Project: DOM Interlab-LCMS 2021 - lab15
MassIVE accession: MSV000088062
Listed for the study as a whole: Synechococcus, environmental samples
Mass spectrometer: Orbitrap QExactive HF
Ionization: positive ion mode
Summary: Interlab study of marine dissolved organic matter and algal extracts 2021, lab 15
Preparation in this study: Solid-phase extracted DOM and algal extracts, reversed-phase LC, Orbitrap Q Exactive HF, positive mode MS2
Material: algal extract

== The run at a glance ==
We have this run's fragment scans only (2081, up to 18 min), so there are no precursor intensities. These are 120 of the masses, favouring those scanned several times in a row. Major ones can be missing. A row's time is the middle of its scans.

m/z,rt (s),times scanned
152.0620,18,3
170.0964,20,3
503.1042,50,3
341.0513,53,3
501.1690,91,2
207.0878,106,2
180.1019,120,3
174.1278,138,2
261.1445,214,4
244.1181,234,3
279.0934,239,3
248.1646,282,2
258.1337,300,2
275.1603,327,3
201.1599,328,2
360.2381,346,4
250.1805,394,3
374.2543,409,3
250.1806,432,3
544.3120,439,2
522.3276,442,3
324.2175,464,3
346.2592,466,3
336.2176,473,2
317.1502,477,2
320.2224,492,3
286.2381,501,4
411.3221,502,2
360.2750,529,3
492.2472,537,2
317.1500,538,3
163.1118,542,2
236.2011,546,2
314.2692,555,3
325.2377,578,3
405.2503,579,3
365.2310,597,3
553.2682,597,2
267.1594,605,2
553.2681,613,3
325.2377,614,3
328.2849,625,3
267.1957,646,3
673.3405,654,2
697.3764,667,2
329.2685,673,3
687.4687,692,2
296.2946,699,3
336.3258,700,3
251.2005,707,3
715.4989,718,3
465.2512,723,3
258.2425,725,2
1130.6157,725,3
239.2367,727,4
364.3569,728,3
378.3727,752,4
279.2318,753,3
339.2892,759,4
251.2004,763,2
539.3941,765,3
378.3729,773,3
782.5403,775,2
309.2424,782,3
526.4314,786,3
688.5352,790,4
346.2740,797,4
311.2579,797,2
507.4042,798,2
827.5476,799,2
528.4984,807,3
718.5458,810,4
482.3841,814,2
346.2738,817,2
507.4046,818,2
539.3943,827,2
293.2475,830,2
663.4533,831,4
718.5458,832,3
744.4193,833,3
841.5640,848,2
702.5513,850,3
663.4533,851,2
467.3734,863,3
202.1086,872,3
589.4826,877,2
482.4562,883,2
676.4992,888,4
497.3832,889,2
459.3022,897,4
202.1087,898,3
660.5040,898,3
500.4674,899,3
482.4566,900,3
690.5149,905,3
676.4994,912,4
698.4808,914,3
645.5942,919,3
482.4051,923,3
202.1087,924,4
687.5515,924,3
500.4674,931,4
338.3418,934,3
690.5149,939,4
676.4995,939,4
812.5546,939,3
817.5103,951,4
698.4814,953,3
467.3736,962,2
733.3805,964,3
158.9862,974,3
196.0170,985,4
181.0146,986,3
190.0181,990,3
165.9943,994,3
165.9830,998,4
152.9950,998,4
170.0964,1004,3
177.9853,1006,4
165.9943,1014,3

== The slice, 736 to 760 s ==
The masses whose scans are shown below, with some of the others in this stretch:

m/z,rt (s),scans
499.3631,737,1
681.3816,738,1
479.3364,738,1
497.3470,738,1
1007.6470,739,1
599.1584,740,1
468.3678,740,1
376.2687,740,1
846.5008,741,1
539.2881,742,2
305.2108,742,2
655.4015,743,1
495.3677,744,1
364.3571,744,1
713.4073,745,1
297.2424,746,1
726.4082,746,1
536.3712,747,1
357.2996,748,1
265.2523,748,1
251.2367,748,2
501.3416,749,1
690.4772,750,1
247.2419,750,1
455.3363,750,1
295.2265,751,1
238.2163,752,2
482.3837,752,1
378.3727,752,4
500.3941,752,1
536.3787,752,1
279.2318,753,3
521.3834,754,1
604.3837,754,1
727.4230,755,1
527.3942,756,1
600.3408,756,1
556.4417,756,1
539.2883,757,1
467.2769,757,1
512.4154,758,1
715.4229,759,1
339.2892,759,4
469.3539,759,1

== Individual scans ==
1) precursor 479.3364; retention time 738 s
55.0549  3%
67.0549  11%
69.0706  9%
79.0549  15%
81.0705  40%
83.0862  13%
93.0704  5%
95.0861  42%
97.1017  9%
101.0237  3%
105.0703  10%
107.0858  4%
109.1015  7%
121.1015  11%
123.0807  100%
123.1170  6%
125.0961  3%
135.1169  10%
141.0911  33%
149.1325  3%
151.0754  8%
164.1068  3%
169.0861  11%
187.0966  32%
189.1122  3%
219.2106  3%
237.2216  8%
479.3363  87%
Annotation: The ion is C28H47O6+. (p = 0.99).
Peak formulas, by exact mass:
67.0549: C5H7+
69.0706: C5H9+
79.0549: C6H7+
81.0705: C6H9+
83.0862: C6H11+
93.0704: C7H9+
95.0861: C7H11+
97.1017: C7H13+
105.0703: C8H9+
109.1015: C8H13+
121.1015: C9H13+
123.0807: C8H11O+
123.1170: C9H15+
135.1169: C10H15+
141.0911: C8H13O2+
151.0754: C9H11O2+
169.0861: C9H13O3+
187.0966: C9H15O4+
237.2216: C16H29O+
479.3363: precursor

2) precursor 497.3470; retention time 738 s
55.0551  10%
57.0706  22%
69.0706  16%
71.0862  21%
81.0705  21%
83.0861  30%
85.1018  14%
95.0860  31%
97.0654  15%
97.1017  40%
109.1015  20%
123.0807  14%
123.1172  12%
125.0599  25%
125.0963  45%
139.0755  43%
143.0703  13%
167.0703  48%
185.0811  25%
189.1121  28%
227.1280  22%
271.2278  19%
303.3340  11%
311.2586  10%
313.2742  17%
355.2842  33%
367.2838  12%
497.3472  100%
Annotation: Tentative composition C28H49O7+. (p = 0.83).
Peak formulas, by exact mass:
55.0551: C4H7+
57.0706: C4H9+
69.0706: C5H9+
71.0862: C5H11+
81.0705: C6H9+
83.0861: C6H11+
85.1018: C6H13+
95.0860: C7H11+
97.0654: C6H9O+
97.1017: C7H13+
109.1015: C8H13+
123.0807: C8H11O+
123.1172: C9H15+
125.0599: C7H9O2+
125.0963: C8H13O+
139.0755: C8H11O2+
143.0703: C7H11O3+
167.0703: C9H11O3+
185.0811: C9H13O4+
189.1121: C9H17O4+
227.1280: C12H19O4+
271.2278: C16H31O3+
311.2586: C19H35O3+
313.2742: C19H37O3+
355.2842: C21H39O4+
497.3472: precursor

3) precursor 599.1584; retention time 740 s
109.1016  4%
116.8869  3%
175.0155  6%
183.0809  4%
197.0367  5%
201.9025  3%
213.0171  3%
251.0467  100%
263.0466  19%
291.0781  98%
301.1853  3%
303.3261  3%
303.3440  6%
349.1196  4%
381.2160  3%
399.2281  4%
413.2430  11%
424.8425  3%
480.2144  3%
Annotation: C30H33O9P2+; most likely C30H32O9P2 as [M+H]+. No structure assigned. (p = 0.96). Likely class: Organic phosphoric acids and derivatives.
Peak formulas, by exact mass:
175.0155: C6H8O4P+
197.0367: C9H10O3P+
251.0467: C12H12O4P+
263.0466: C13H12O4P+
291.0781: C15H16O4P+
Possible structures for C30H32O9P2 [M+H]+ (probability):
CC(COP(=O)(Oc1ccccc1)Oc1ccccc1)OC(C)COP(=O)(Oc1ccccc1)Oc1ccccc1, p=0.11
O=P(OCCCOCCCOP(=O)(Oc1ccccc1)Oc1ccccc1)(Oc1ccccc1)Oc1ccccc1 (in silico), p=0.06
CC(COCC(C)OP(=O)(Oc1ccccc1)Oc1ccccc1)OP(=O)(Oc1ccccc1)Oc1ccccc1 (in silico), p=0.04
not listed, p=0.79

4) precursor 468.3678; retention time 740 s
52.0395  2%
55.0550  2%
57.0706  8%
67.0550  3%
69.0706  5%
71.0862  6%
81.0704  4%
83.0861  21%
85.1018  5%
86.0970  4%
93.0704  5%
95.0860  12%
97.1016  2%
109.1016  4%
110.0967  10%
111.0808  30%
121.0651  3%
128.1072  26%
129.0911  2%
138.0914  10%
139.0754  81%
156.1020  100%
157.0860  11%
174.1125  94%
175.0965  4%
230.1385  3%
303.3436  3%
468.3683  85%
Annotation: Level 4: C27H50NO5+.
Peak formulas, by exact mass:
57.0706: C4H9+
69.0706: C5H9+
71.0862: C5H11+
81.0704: C6H9+
83.0861: C6H11+
85.1018: C6H13+
93.0704: C7H9+
95.0860: C7H11+
111.0808: C7H11O+
139.0754: C8H11O2+
156.1020: C8H14NO2+
157.0860: C8H13O3+
174.1125: C8H16NO3+
468.3683: precursor

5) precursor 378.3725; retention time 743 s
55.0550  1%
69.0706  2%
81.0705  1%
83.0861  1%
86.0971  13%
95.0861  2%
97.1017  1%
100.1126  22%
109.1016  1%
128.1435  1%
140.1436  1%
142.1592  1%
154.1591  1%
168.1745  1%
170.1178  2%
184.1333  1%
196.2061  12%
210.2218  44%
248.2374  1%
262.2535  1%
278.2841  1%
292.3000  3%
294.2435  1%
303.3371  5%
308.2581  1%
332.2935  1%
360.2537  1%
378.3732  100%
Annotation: Tentative composition C25H48NO+. (p = 0.69).
Peak formulas, by exact mass:
86.0971: C5H12N+
100.1126: C6H14N+
196.2061: C13H26N+
210.2218: C14H28N+
292.3000: C20H38N+ (C5H10O lost)
378.3732: precursor

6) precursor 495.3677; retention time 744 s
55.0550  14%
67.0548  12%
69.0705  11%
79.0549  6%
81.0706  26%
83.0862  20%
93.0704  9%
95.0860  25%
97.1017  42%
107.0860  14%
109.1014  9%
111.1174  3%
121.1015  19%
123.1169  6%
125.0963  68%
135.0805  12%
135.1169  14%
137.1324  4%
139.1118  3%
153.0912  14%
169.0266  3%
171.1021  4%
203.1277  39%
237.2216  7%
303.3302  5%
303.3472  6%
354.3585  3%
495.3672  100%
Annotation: Tentative composition C29H51O6+. (p = 0.62).
Peak formulas, by exact mass:
55.0550: C4H7+
67.0548: C5H7+
69.0705: C5H9+
79.0549: C6H7+
81.0706: C6H9+
83.0862: C6H11+
93.0704: C7H9+
95.0860: C7H11+
97.1017: C7H13+
107.0860: C8H11+
109.1014: C8H13+
111.1174: C8H15+
121.1015: C9H13+
123.1169: C9H15+
125.0963: C8H13O+
135.0805: C9H11O+
135.1169: C10H15+
137.1324: C10H17+
139.1118: C9H15O+
153.0912: C9H13O2+
171.1021: C9H15O3+
203.1277: C10H19O4+
237.2216: C16H29O+
495.3672: precursor

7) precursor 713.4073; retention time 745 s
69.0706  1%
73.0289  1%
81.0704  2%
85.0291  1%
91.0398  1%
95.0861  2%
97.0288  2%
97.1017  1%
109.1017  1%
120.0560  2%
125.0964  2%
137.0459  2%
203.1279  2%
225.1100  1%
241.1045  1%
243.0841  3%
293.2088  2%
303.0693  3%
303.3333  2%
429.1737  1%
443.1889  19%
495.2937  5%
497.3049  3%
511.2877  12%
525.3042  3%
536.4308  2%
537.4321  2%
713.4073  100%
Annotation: C35H62NaO13+; most likely C35H62O13 as [M+Na]+. No structure assigned. (p = 0.78).
Peak formulas, by exact mass:
69.0706: C5H9+
73.0289: C3H5O2+
81.0704: C6H9+
85.0291: C4H5O2+
91.0398: C3H7O3+
95.0861: C7H11+
97.0288: C5H5O2+
97.1017: C7H13+
109.1017: C8H13+
125.0964: C8H13O+
203.1279: C10H19O4+
225.1100: C10H18NaO4+
241.1045: C10H18NaO5+
243.0841: C9H16NaO6+
293.2088: C16H30NaO3+
303.0693: C10H16NaO9+
429.1737: C18H30NaO10+
443.1889: C19H32NaO10+
495.2937: C25H44NaO8+
511.2877: C25H44NaO9+
525.3042: C26H46NaO9+
713.4073: precursor

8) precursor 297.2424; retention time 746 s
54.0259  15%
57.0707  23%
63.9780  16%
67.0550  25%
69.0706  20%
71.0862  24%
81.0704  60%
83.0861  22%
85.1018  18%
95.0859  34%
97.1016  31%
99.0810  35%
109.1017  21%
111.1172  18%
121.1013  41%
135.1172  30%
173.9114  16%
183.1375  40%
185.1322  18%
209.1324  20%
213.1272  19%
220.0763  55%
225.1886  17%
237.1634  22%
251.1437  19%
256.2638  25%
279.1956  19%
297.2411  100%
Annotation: The ion is C18H33O3+. (p = 1.00).
Peak formulas, by exact mass:
57.0707: C4H9+
67.0550: C5H7+
69.0706: C5H9+
71.0862: C5H11+
81.0704: C6H9+
83.0861: C6H11+
85.1018: C6H13+
95.0859: C7H11+
97.1016: C7H13+
99.0810: C6H11O+
109.1017: C8H13+
111.1172: C8H15+
121.1013: C9H13+
135.1172: C10H15+
183.1375: C11H19O2+
297.2411: precursor

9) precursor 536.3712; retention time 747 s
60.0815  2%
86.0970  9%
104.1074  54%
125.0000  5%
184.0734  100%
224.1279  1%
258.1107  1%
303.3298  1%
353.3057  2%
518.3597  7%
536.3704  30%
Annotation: Lipid: LPC 19:1 (C27H54NO7P, [M+H]+).
Peak formulas, by exact mass:
86.0970: C5H12N+
104.1074: C5H14NO+
125.0000: C2H6O4P+
184.0734: C5H15NO4P+
536.3704: precursor

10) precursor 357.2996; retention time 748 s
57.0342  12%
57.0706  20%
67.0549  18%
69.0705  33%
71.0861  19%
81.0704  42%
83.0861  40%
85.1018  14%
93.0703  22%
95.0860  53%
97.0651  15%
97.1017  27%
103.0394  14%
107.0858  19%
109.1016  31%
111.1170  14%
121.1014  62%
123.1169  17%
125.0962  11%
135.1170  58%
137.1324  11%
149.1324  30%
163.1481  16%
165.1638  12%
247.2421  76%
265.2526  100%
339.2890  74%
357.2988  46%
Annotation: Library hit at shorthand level: MG 18:1 | C21H40O4 | [M+H]+. Class: monoacylglycerol.
Peak formulas, by exact mass:
57.0342: C3H5O+
57.0706: C4H9+
67.0549: C5H7+
69.0705: C5H9+
71.0861: C5H11+
81.0704: C6H9+
83.0861: C6H11+
85.1018: C6H13+
93.0703: C7H9+
95.0860: C7H11+
97.0651: C6H9O+
97.1017: C7H13+
107.0858: C8H11+
109.1016: C8H13+
111.1170: C8H15+
121.1014: C9H13+
123.1169: C9H15+
125.0962: C8H13O+
135.1170: C10H15+
137.1324: C10H17+
149.1324: C11H17+
163.1481: C12H19+
165.1638: C12H21+
247.2421: C18H31+
265.2526: C18H33O+ (C3H8O3 lost)
339.2890: C21H39O3+ (H2O lost)
357.2988: precursor

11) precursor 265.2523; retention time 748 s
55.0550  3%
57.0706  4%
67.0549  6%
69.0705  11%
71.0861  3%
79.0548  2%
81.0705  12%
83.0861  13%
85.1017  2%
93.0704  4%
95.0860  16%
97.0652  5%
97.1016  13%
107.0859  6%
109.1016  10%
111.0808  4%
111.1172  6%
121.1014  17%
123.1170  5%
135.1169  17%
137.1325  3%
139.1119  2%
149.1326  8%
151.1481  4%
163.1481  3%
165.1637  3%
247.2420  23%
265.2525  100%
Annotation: The ion is C18H33O+. (p = 1.00). Likely class: Fatty Acyls.
Peak formulas, by exact mass:
55.0550: C4H7+
57.0706: C4H9+
67.0549: C5H7+
69.0705: C5H9+
71.0861: C5H11+
79.0548: C6H7+
81.0705: C6H9+
83.0861: C6H11+
85.1017: C6H13+
93.0704: C7H9+
95.0860: C7H11+
97.0652: C6H9O+
97.1016: C7H13+
107.0859: C8H11+
109.1016: C8H13+
111.0808: C7H11O+
111.1172: C8H15+
121.1014: C9H13+
123.1170: C9H15+
135.1169: C10H15+
137.1325: C10H17+
139.1119: C9H15O+
149.1326: C11H17+
151.1481: C11H19+
163.1481: C12H19+
165.1637: C12H21+
247.2420: C18H31+ (H2O lost)
265.2525: precursor

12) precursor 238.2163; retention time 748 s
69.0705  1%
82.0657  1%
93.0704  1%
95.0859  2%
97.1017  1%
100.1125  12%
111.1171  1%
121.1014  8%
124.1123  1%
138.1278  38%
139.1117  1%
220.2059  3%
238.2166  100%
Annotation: The ion is C15H28NO+. (p = 1.00).
Peak formulas, by exact mass:
95.0859: C7H11+
100.1125: C6H14N+
121.1014: C9H13+
138.1278: C9H16N+
220.2059: C15H26N+ (H2O lost)
238.2166: precursor

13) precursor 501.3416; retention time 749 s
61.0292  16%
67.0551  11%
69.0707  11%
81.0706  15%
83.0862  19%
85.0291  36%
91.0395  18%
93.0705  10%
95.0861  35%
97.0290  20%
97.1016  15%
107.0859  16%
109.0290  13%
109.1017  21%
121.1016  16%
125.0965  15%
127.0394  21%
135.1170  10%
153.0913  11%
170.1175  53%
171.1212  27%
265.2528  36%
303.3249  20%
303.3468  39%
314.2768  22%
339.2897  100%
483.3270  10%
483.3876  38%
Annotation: Tentative composition C27H49O8+. (p = 0.61).
Peak formulas, by exact mass:
61.0292: C2H5O2+
67.0551: C5H7+
69.0707: C5H9+
81.0706: C6H9+
83.0862: C6H11+
85.0291: C4H5O2+
91.0395: C3H7O3+
93.0705: C7H9+
95.0861: C7H11+
97.0290: C5H5O2+
97.1016: C7H13+
107.0859: C8H11+
109.0290: C6H5O2+
109.1017: C8H13+
121.1016: C9H13+
125.0965: C8H13O+
127.0394: C6H7O3+
135.1170: C10H15+
153.0913: C9H13O2+
265.2528: C18H33O+
339.2897: C21H39O3+

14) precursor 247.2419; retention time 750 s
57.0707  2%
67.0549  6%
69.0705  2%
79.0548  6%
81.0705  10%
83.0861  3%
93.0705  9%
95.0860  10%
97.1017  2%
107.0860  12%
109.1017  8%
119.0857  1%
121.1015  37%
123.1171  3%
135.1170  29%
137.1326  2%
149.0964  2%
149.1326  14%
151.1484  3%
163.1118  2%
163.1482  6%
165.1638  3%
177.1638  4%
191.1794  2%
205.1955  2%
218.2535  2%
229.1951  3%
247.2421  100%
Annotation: The ion is C18H31+. (p = 1.00).
Peak formulas, by exact mass:
57.0707: C4H9+
67.0549: C5H7+
69.0705: C5H9+
79.0548: C6H7+
81.0705: C6H9+
83.0861: C6H11+
93.0705: C7H9+
95.0860: C7H11+
97.1017: C7H13+
107.0860: C8H11+
109.1017: C8H13+
121.1015: C9H13+
123.1171: C9H15+
135.1170: C10H15+
137.1326: C10H17+
149.1326: C11H17+ (C7H14 lost)
151.1484: C11H19+ (C7H12 lost)
163.1482: C12H19+ (C6H12 lost)
165.1638: C12H21+ (C6H10 lost)
177.1638: C13H21+ (C5H10 lost)
191.1794: C14H23+ (C4H8 lost)
205.1955: C15H25+ (C3H6 lost)
247.2421: precursor

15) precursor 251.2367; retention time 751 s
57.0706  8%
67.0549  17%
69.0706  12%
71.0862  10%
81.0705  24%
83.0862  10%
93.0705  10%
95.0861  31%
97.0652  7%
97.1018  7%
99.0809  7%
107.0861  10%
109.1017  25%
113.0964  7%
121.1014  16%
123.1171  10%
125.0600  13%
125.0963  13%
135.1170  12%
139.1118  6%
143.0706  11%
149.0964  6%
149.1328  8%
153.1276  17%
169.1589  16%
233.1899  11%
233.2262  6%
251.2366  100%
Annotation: C17H31O+; most likely C17H30O as [M+H]+. No structure assigned. (p = 0.81). Likely class: Organooxygen compounds.
Peak formulas, by exact mass:
57.0706: C4H9+
67.0549: C5H7+
69.0706: C5H9+
71.0862: C5H11+
81.0705: C6H9+
83.0862: C6H11+
93.0705: C7H9+
95.0861: C7H11+
97.0652: C6H9O+
97.1018: C7H13+
99.0809: C6H11O+
107.0861: C8H11+
109.1017: C8H13+
113.0964: C7H13O+
121.1014: C9H13+
123.1171: C9H15+
125.0963: C8H13O+
135.1170: C10H15+
139.1118: C9H15O+
149.1328: C11H17+
153.1276: C10H17O+ (C7H14 lost)
169.1589: C11H21O+ (C6H10 lost)
233.2262: C17H29+ (H2O lost)
251.2366: precursor
Possible structures for C17H30O [M+H]+ (probability):
CCCCCCCCC(=O)C=CC1CCCCC1 (in silico), p=0.11
not listed, p=0.89

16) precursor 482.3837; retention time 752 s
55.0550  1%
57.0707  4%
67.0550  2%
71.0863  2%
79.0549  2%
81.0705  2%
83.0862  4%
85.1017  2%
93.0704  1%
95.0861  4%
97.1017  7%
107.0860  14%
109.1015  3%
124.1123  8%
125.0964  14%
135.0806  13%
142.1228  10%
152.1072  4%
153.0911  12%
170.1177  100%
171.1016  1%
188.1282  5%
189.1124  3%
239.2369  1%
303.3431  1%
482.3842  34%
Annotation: The ion is C28H52NO5+. This ion alone may not settle the call. (p = 0.96).
Peak formulas, by exact mass:
97.1017: C7H13+
107.0860: C8H11+
124.1123: C8H14N+
125.0964: C8H13O+
135.0806: C9H11O+
142.1228: C8H16NO+
152.1072: C9H14NO+
153.0911: C9H13O2+
170.1177: C9H16NO2+
188.1282: C9H18NO3+
482.3842: precursor

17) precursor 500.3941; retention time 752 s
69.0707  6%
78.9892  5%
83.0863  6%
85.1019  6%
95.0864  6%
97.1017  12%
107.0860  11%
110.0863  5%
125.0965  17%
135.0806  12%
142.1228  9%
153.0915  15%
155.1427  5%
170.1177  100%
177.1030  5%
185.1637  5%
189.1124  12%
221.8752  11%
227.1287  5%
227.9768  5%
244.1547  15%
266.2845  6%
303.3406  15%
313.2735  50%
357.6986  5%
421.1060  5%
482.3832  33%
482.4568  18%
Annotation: C28H54NO6+; most likely C28H53NO6 as [M+H]+. No structure assigned. (p = 0.95). Likely class: Glycerolipids.
Peak formulas, by exact mass:
69.0707: C5H9+
83.0863: C6H11+
85.1019: C6H13+
95.0864: C7H11+
97.1017: C7H13+
107.0860: C8H11+
125.0965: C8H13O+
135.0806: C9H11O+
142.1228: C8H16NO+
153.0915: C9H13O2+
155.1427: C10H19O+
170.1177: C9H16NO2+
189.1124: C9H17O4+
227.1287: C12H19O4+
244.1547: C12H22NO4+
266.2845: C18H36N+
313.2735: C19H37O3+

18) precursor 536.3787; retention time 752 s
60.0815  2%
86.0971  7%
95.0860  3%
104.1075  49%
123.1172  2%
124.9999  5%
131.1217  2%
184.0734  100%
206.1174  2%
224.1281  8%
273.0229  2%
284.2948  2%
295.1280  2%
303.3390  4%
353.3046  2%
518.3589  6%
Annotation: Fragments with one fitting formula: 104.1075 C5H14NO+, 86.0971 C5H12N+. Possible markers: 104.1075 (choline). No formula scored well. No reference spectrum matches.

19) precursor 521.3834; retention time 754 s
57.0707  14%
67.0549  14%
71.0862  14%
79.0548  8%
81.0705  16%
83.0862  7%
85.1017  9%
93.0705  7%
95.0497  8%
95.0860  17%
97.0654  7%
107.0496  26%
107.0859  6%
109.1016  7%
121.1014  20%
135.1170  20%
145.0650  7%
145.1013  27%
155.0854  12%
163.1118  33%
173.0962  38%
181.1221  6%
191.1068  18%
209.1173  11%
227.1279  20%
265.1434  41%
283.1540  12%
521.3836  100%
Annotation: The ion is C31H53O6+. (p = 0.93).
Peak formulas, by exact mass:
57.0707: C4H9+
67.0549: C5H7+
71.0862: C5H11+
79.0548: C6H7+
81.0705: C6H9+
83.0862: C6H11+
85.1017: C6H13+
93.0705: C7H9+
95.0497: C6H7O+
95.0860: C7H11+
97.0654: C6H9O+
107.0496: C7H7O+
107.0859: C8H11+
109.1016: C8H13+
121.1014: C9H13+
135.1170: C10H15+
145.0650: C10H9O+
145.1013: C11H13+
155.0854: C12H11+
163.1118: C11H15O+
173.0962: C12H13O+
181.1221: C11H17O2+
191.1068: C12H15O2+
209.1173: C12H17O3+
227.1279: C12H19O4+
265.1434: C15H21O4+
283.1540: C15H23O5+
521.3836: precursor

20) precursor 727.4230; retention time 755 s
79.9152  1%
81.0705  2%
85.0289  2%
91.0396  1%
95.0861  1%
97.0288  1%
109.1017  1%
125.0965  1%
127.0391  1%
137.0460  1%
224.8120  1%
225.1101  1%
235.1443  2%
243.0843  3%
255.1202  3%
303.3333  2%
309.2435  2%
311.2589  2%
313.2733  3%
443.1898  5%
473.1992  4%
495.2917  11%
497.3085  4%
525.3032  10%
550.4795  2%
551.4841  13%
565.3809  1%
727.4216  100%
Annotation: Fragments with one fitting formula: 137.0460 C5H5N4O+, 127.0391 C6H7O3+, 125.0965 C8H13O+, 109.1017 C8H13+, 97.0288 C5H5O2+, 95.0861 C7H11+, 91.0396 C3H7O3+, 85.0289 C4H5O2+, 81.0705 C6H9+. No formula scored well. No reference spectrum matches.

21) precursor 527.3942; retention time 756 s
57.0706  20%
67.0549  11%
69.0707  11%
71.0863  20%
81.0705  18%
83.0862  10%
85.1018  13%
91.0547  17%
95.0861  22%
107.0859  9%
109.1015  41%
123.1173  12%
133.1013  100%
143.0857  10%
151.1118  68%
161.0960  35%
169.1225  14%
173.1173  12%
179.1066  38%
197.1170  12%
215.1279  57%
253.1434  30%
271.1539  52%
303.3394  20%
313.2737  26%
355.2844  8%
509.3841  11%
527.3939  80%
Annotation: C30H55O7+; most likely C30H54O7 as [M+H]+. No structure assigned. (p = 0.75).
Peak formulas, by exact mass:
57.0706: C4H9+
67.0549: C5H7+
69.0707: C5H9+
71.0863: C5H11+
81.0705: C6H9+
83.0862: C6H11+
85.1018: C6H13+
91.0547: C7H7+
95.0861: C7H11+
107.0859: C8H11+
109.1015: C8H13+
123.1173: C9H15+
133.1013: C10H13+
143.0857: C11H11+
151.1118: C10H15O+
161.0960: C11H13O+
169.1225: C10H17O2+
173.1173: C9H17O3+
179.1066: C11H15O2+
197.1170: C11H17O3+
215.1279: C11H19O4+
253.1434: C14H21O4+
271.1539: C14H23O5+
313.2737: C19H37O3+
355.2844: C21H39O4+
509.3841: C30H53O6+ (H2O lost)
527.3939: precursor

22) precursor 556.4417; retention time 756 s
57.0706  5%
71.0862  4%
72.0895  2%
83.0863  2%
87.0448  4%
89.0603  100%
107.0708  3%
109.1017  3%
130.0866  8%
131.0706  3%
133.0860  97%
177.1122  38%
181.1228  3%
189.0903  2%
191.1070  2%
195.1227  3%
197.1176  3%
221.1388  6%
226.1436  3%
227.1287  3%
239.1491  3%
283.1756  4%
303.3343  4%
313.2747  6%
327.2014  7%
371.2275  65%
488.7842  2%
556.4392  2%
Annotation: The ion is C28H62NO9+. (p = 1.00). Likely class: Organooxygen compounds.
Peak formulas, by exact mass:
57.0706: C4H9+
71.0862: C5H11+
89.0603: C4H9O2+
133.0860: C6H13O3+
177.1122: C8H17O4+
221.1388: C10H21O5+
283.1756: C12H27O7+
327.2014: C14H31O8+
371.2275: C16H35O9+
556.4392: precursor

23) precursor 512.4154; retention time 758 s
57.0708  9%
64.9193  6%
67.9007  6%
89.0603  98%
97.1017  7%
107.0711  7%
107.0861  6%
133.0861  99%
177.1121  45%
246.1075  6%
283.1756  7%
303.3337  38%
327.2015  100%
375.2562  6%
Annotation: C26H58NO8+; most likely C26H54O8 as [M+NH4]+. No structure assigned. (p = 0.93). Likely class: Organooxygen compounds.
Peak formulas, by exact mass:
57.0708: C4H9+
89.0603: C4H9O2+
97.1017: C7H13+
107.0711: C4H11O3+
107.0861: C8H11+
133.0861: C6H13O3+
177.1121: C8H17O4+
283.1756: C12H27O7+
327.2015: C14H31O8+

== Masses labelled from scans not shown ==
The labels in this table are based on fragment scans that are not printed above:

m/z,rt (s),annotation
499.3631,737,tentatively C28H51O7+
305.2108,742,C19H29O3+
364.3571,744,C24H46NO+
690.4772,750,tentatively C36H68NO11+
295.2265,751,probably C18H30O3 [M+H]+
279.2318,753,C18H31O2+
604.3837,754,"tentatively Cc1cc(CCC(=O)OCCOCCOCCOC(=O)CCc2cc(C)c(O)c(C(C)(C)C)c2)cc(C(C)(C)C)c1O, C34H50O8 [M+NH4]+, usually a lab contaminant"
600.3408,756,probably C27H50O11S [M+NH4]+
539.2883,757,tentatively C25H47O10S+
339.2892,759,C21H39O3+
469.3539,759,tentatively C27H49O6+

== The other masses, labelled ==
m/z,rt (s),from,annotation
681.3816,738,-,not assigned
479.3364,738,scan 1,C28H47O6+
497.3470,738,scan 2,tentatively C28H49O7+
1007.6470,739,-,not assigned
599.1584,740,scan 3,probably C30H32O9P2 [M+H]+
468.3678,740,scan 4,C27H50NO5+
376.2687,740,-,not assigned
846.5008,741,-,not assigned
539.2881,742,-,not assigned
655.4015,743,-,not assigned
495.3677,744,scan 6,tentatively C29H51O6+
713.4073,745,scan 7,probably C35H62O13 [M+Na]+
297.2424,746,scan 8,C18H33O3+
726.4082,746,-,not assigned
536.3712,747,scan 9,"LPC 19:1, C27H54NO7P [M+H]+"
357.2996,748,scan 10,"putatively MG 18:1, C21H40O4 [M+H]+"
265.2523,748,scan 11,C18H33O+
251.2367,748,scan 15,probably C17H30O [M+H]+
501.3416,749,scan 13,tentatively C27H49O8+
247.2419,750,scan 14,C18H31+
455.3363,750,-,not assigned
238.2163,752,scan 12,C15H28NO+
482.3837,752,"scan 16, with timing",probably [M+H-H2O]+ of the molecule that gives 500.3941 (C28H53NO6)
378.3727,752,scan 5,tentatively C25H48NO+
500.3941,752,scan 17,probably C28H53NO6 [M+H]+
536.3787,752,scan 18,not assigned
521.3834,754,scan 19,C31H53O6+
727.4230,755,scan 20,not assigned
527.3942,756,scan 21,probably C30H54O7 [M+H]+
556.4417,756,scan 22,C28H62NO9+
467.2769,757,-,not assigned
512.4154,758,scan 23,probably C26H54O8 [M+NH4]+
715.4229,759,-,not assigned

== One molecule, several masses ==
- At 752 s, 2 masses probably come from one molecule, C28H53NO6: 500.3941 [M+H]+ and 482.3837 [M+H-H2O]+.